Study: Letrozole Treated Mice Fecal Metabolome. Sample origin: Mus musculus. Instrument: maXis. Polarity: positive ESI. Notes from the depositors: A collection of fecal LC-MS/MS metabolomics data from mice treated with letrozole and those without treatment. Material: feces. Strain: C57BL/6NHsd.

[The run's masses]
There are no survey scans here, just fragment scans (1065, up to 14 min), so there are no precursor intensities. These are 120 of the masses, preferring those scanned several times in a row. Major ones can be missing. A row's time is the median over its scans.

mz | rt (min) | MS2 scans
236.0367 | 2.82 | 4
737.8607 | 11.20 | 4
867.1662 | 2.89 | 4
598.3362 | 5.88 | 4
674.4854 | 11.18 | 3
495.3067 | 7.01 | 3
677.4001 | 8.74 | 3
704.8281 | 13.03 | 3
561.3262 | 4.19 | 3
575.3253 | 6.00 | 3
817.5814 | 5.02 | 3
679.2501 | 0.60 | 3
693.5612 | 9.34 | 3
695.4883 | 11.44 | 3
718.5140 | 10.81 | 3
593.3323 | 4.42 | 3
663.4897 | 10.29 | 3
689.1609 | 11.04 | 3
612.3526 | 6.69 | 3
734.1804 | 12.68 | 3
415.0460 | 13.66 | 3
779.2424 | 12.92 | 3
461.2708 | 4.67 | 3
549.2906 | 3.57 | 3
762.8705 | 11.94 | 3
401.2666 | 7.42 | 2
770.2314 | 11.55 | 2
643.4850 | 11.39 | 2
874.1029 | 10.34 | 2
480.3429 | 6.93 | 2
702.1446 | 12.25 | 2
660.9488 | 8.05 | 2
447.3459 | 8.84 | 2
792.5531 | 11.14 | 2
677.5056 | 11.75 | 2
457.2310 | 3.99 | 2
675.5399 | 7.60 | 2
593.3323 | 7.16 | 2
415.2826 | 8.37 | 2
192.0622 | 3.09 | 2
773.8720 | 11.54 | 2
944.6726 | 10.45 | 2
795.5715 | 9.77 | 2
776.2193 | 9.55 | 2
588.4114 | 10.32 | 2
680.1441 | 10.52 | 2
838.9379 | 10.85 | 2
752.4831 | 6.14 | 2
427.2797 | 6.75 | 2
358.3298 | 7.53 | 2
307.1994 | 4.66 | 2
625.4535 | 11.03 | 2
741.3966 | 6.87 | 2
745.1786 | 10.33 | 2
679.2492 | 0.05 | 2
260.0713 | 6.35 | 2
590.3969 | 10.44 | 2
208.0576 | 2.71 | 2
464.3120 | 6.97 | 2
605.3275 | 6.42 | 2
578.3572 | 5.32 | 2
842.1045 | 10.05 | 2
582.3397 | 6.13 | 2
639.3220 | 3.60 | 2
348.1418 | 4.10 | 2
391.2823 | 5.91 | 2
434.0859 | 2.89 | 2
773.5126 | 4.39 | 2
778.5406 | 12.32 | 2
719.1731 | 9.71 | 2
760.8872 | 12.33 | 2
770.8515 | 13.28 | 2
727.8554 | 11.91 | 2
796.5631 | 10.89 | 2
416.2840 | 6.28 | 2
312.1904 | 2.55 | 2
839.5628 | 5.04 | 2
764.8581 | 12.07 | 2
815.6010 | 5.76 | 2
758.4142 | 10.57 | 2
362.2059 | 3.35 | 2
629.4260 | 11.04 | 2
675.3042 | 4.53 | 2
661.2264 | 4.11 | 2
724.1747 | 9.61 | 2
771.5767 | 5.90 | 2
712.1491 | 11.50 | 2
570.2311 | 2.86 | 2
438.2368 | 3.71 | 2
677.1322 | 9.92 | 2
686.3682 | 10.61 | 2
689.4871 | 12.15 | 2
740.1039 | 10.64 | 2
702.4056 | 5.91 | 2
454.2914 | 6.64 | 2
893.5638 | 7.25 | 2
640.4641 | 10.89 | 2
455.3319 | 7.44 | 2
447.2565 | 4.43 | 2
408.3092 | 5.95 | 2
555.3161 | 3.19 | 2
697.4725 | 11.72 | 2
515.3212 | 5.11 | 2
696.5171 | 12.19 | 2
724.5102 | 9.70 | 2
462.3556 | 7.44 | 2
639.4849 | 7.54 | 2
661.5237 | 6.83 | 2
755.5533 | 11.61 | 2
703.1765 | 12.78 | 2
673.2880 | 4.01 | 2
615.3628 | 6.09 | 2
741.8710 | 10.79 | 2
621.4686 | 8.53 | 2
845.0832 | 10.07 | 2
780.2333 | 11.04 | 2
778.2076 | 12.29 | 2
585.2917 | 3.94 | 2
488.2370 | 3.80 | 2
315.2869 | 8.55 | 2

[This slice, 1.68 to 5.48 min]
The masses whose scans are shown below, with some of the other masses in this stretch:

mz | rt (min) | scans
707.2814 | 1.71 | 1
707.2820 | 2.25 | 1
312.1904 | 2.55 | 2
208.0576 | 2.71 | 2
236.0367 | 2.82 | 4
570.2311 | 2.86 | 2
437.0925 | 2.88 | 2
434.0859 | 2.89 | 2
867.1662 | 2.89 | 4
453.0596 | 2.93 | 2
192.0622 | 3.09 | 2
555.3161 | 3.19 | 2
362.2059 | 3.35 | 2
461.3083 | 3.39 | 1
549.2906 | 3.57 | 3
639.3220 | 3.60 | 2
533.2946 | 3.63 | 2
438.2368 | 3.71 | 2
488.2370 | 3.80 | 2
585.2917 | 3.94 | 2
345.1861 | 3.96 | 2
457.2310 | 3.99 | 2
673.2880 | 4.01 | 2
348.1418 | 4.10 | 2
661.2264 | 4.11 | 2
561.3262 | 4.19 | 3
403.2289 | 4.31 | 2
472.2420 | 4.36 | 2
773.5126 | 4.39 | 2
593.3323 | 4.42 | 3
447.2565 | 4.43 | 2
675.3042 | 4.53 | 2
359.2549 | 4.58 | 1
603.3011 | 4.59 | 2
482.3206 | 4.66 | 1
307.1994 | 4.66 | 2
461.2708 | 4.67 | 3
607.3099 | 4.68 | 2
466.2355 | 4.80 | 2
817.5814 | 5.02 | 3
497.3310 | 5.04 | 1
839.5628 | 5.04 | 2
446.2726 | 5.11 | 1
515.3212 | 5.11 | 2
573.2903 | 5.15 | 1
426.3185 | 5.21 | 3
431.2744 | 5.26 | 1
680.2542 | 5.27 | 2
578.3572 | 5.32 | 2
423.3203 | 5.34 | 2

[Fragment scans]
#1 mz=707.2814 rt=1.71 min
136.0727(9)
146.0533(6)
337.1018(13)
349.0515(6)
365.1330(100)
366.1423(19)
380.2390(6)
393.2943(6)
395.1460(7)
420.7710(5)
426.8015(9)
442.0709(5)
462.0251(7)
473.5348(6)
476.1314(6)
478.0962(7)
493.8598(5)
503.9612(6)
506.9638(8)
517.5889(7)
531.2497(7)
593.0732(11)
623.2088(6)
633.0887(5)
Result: Tentatively Di(propylene glycol) dibenzoate, CC(COCC(C)OC(=O)c1ccccc1)OC(=O)c1ccccc1 or a related isomer (C20H22O5, [2M+Na]+). Another ion of the same compound would help confirm this.
Assigned peaks:
366.1423 C22H22O5+•
395.1460 C23H23O6+

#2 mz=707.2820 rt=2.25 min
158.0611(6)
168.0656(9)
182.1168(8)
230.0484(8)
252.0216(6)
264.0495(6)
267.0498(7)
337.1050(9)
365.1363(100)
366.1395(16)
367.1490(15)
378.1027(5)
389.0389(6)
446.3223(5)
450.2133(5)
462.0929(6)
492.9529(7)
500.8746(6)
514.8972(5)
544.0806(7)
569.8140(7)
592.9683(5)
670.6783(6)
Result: [2M+Na]+ of C20H22O5; best candidate, uncertain: Di(propylene glycol) dibenzoate, CC(COCC(C)OC(=O)c1ccccc1)OC(=O)c1ccccc1. Another ion of the same compound would help confirm this.

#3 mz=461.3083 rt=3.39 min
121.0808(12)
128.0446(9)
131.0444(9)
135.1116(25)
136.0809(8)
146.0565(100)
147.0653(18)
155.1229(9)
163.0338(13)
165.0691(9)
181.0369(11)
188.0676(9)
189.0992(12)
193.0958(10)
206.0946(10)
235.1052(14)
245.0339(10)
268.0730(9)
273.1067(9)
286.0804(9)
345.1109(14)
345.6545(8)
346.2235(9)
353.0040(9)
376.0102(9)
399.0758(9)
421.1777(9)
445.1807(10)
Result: Tentative composition C24H45O8+. This scan alone may not settle the call.

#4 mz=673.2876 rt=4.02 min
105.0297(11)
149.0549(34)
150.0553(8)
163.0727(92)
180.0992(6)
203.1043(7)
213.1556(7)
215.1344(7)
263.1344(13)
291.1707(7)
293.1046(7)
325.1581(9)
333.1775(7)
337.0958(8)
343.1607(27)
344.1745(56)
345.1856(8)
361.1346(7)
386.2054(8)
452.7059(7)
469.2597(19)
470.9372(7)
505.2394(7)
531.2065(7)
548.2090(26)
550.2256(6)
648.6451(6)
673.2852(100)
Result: No confident match or formula.

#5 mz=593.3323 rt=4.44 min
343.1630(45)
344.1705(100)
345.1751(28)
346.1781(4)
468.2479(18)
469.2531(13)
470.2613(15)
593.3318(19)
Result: Likely formula C33H44N4O6 ([M+H]+, ion C33H45N4O6+). Likely class: Tetrapyrroles and derivatives.
Candidates for C33H44N4O6 [M+H]+, with the chance of each:
CCC1=C(C)C(Cc2[nH]c(C=C3N=C(CC4NC(=O)C(C)C4CC)C(C)=C3CCC(=O)O)c(CCC(=O)O)c2C)NC1=O (in silico) 0.16
none of these 0.84
Assigned peaks:
344.1705 C22H22N3O+
468.2479 C31H34NO3+
469.2531 C28H37O6+
593.3318 precursor

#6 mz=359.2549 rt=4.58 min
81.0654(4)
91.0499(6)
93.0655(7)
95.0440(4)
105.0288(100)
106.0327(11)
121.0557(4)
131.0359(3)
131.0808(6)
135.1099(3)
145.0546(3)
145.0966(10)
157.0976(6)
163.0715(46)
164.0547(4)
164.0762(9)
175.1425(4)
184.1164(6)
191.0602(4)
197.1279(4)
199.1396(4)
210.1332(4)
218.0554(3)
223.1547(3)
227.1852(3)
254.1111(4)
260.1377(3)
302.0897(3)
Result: Candidate ion formulas, none certain: C21H36NaO3+ 0.08.

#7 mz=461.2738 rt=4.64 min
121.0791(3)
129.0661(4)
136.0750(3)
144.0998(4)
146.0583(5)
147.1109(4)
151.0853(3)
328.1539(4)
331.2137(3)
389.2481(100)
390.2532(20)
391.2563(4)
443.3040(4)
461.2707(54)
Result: Likely formula C21H42O9 ([M+Na]+, ion C21H42NaO9+). This scan alone may not settle the call.
Candidates for C21H42O9 [M+Na]+, with the chance of each:
CC(O)COC(C)COC(C)COC(C)COC(C)COC(C)COCCC(=O)O 0.17
CC(O)COC(C)COC(C)COC(C)COC(C)COC(C)COC(C)C(=O)O (in silico) 0.08
none of these 0.75

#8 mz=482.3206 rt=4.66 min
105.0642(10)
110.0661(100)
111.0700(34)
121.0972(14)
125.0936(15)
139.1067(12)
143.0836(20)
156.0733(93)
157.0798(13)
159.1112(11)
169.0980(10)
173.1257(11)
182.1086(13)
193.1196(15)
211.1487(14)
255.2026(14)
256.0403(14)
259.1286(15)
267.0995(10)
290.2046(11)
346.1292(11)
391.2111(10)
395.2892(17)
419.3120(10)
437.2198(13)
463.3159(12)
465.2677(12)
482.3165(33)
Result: Low-mass fragments fit 143.0836 C11H11+, 105.0642 C3H9N2O2+.

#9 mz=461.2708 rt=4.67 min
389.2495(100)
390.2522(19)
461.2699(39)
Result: Likely formula C21H42O9 ([M+Na]+, ion C21H42NaO9+).
Candidates for C21H42O9 [M+Na]+, with the chance of each:
CC(O)COC(C)COC(C)COC(C)COC(C)COC(C)COCCC(=O)O 0.24
CC(O)COC(C)COC(C)COC(C)COC(C)COC(C)COC(C)C(=O)O (in silico) 0.11
none of these 0.65
Assigned peaks:
389.2495 C20H37O7+
461.2699 precursor

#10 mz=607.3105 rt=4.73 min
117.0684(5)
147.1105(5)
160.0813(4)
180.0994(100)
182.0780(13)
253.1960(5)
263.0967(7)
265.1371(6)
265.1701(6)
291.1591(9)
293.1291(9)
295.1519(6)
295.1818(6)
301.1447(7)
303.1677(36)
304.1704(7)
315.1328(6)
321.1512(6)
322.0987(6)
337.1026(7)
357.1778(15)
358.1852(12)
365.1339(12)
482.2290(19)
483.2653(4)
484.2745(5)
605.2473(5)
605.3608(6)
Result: Tentative composition C33H43N4O7+.
Assigned peaks:
117.0684 C9H9+
147.1105 C6H15N2O2+
180.0994 C10H14NO2+
263.0967 C8H15N4O6+
265.1371 C10H21N2O6+
295.1818 C12H27N2O6+
303.1677 C17H23N2O3+
321.1512 C15H21N4O4+
322.0987 C14H16N3O6+
337.1026 C20H17O5+
357.1778 C20H25N2O4+
365.1339 C22H21O5+
482.2290 C31H32NO4+
484.2745 C27H38N3O5+

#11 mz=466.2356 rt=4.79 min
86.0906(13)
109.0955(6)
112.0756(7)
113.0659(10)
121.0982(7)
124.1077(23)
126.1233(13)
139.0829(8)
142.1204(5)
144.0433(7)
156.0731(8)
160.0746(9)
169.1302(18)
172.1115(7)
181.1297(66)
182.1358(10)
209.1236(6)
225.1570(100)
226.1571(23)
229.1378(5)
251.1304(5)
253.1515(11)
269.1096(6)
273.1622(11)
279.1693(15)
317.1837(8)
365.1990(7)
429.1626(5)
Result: Likely formula C23H35N3O5S ([M+H]+, ion C23H36N3O5S+).
Assigned peaks:
112.0756 C6H10NO+
142.1204 C8H16NO+
144.0433 C9H6NO+
160.0746 C10H10NO+
225.1570 C12H21N2O2+
226.1571 C16H20N+
253.1515 C13H21N2O3+
269.1096 C12H17N2O5+
273.1622 C21H21+

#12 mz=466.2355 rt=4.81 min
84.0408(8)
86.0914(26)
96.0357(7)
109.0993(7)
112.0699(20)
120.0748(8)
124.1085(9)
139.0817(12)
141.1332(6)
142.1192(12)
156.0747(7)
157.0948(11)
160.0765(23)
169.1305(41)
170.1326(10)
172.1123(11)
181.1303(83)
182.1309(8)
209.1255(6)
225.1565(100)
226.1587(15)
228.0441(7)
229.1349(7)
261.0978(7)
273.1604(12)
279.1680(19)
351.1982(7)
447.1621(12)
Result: Likely formula C23H35N3O5S ([M+H]+, ion C23H36N3O5S+).
Assigned peaks:
109.0993 C8H13+
120.0748 C3H10N3O2+
156.0747 C6H10N3O2+
157.0948 C7H13N2O2+
160.0765 C7H14NOS+
169.1305 C9H17N2O+
181.1303 C10H17N2O+
209.1255 C11H17N2O2+
225.1565 C12H21N2O2+
228.0441 C13H10NOS+
229.1349 C11H21N2OS+
279.1680 C15H23N2O3+

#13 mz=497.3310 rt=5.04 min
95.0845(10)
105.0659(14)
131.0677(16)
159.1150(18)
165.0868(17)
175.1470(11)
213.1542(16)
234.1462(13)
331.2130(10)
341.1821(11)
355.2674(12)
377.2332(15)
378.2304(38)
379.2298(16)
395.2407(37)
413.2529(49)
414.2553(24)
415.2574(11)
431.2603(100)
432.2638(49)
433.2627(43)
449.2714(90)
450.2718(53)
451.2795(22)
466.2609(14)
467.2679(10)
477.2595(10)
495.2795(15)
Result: Tentative composition C24H49O10+. Another ion of the same compound would help confirm this.

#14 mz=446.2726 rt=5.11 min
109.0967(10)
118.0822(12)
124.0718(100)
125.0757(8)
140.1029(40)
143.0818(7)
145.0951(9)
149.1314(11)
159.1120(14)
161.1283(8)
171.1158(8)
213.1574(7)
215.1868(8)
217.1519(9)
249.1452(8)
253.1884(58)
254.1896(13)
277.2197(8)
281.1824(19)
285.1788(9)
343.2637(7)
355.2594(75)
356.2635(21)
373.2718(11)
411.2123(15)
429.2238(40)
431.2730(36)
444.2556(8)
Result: Low-mass fragments fit 171.1158 C13H15+, 149.1314 C11H17+, 145.0951 C6H13N2O2+.

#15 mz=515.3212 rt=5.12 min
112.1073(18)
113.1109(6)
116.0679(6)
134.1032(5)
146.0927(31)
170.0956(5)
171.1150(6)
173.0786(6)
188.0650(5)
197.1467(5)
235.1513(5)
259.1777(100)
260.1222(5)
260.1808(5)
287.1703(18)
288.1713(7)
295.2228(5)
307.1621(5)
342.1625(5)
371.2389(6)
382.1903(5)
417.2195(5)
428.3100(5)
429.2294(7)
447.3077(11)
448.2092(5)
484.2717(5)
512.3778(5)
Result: Tentative composition C28H43N4O5+.
Assigned peaks:
170.0956 C12H12N+
171.1150 C13H15+
173.0786 C8H13O4+
188.0650 C6H10N3O4+
259.1777 C16H23N2O+
260.1222 C10H18N3O5+
295.2228 C18H31O3+
307.1621 C16H23N2O4+
371.2389 C21H31N4O2+

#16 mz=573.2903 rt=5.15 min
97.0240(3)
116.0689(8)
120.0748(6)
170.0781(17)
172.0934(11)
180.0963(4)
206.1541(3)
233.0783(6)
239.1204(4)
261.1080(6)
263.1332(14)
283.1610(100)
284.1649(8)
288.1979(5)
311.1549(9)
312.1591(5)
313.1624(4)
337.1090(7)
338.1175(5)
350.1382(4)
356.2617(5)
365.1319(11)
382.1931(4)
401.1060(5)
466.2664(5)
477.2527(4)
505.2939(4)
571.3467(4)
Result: Tentative composition C29H41N4O8+.
Assigned peaks:
116.0689 C5H10NO2+
120.0748 C3H10N3O2+
180.0963 C5H14N3O4+
283.1610 C14H23N2O4+
337.1090 C14H17N4O6+
401.1060 C18H17N4O7+
466.2664 C27H36N3O4+

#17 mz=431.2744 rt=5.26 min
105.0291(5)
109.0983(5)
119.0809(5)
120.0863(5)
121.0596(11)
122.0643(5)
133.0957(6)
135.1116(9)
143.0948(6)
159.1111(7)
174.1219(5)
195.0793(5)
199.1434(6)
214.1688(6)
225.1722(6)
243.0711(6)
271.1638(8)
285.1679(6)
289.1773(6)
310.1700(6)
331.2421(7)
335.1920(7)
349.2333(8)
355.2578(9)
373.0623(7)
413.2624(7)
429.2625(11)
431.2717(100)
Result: Tentative composition C24H40NaO5+. Another ion of the same compound would help confirm this.

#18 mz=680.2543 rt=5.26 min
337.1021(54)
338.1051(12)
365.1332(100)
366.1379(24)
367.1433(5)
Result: Candidate ion formulas, none certain: C32H42NO15+ 0.27.

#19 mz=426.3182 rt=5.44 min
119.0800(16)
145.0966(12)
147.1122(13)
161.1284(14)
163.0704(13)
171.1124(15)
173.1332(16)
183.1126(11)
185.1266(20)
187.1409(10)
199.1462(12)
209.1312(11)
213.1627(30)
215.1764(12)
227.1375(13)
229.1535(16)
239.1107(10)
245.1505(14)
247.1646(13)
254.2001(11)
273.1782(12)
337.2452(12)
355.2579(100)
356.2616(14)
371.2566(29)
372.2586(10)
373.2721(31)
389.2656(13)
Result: Likely cholic acid, CC(CCC(=O)O)C1CCC2C3C(O)CC4CC(O)CCC4(C)C3CC(O)C12C or a close isomer (C24H40O5, [M+NH4]+). Much of the strong signal is not assigned to this ion.

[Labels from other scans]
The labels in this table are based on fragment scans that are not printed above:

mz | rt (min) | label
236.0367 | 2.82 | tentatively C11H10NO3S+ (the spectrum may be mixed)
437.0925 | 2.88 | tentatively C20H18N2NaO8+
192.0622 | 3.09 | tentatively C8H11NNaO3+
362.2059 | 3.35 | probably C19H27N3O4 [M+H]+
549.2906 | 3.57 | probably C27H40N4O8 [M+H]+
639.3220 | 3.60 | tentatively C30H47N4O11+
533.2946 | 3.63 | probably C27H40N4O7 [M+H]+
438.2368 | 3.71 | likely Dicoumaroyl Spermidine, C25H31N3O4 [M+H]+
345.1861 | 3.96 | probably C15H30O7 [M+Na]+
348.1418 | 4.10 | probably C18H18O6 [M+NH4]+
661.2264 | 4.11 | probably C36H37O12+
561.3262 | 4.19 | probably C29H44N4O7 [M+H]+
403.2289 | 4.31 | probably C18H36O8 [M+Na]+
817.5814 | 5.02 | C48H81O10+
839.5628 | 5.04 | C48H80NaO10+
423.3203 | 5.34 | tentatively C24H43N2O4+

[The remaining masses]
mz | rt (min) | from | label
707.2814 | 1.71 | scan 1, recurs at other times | tentatively Di(propylene glycol) dibenzoate or an isomer, C20H22O5 [2M+Na]+, usually a lab contaminant (perhaps background, or a peak's tail)
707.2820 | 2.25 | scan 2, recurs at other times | tentatively Di(propylene glycol) dibenzoate, C20H22O5 [2M+Na]+, usually a lab contaminant (perhaps background, or a peak's tail)
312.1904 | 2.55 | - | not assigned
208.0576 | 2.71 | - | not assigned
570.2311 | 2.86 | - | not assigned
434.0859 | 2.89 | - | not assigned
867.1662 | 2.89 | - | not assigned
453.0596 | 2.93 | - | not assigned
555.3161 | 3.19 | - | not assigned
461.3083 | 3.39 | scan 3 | tentatively C24H45O8+
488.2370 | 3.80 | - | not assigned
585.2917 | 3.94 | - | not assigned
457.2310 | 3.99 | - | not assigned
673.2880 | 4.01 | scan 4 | not assigned
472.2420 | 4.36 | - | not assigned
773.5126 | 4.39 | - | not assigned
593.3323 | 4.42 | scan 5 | probably C33H44N4O6 [M+H]+
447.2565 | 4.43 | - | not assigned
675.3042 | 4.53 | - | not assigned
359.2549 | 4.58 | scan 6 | not assigned
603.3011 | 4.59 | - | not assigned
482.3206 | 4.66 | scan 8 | not assigned
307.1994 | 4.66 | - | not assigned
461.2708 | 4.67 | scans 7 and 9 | probably C21H42O9 [M+Na]+
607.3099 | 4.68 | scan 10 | tentatively C33H43N4O7+
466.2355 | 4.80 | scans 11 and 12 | probably C23H35N3O5S [M+H]+
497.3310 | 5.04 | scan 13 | tentatively C24H49O10+
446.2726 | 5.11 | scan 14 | not assigned
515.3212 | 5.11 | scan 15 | tentatively C28H43N4O5+
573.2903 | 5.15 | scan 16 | tentatively C29H41N4O8+
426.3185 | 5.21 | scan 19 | likely cholic acid or an isomer, C24H40O5 [M+NH4]+ (the spectrum may be mixed)
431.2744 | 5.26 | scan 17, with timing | probably [M+Na]+ of the molecule that gives 426.3185 (likely cholic acid or an isomer)
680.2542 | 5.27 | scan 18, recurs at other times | not assigned (perhaps background, or a peak's tail)
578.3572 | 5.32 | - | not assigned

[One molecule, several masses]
- At 5.21 min, 2 masses probably come from one molecule, likely cholic acid or an isomer (C24H40O5): 426.3185 [M+NH4]+ and 431.2744 [M+Na]+.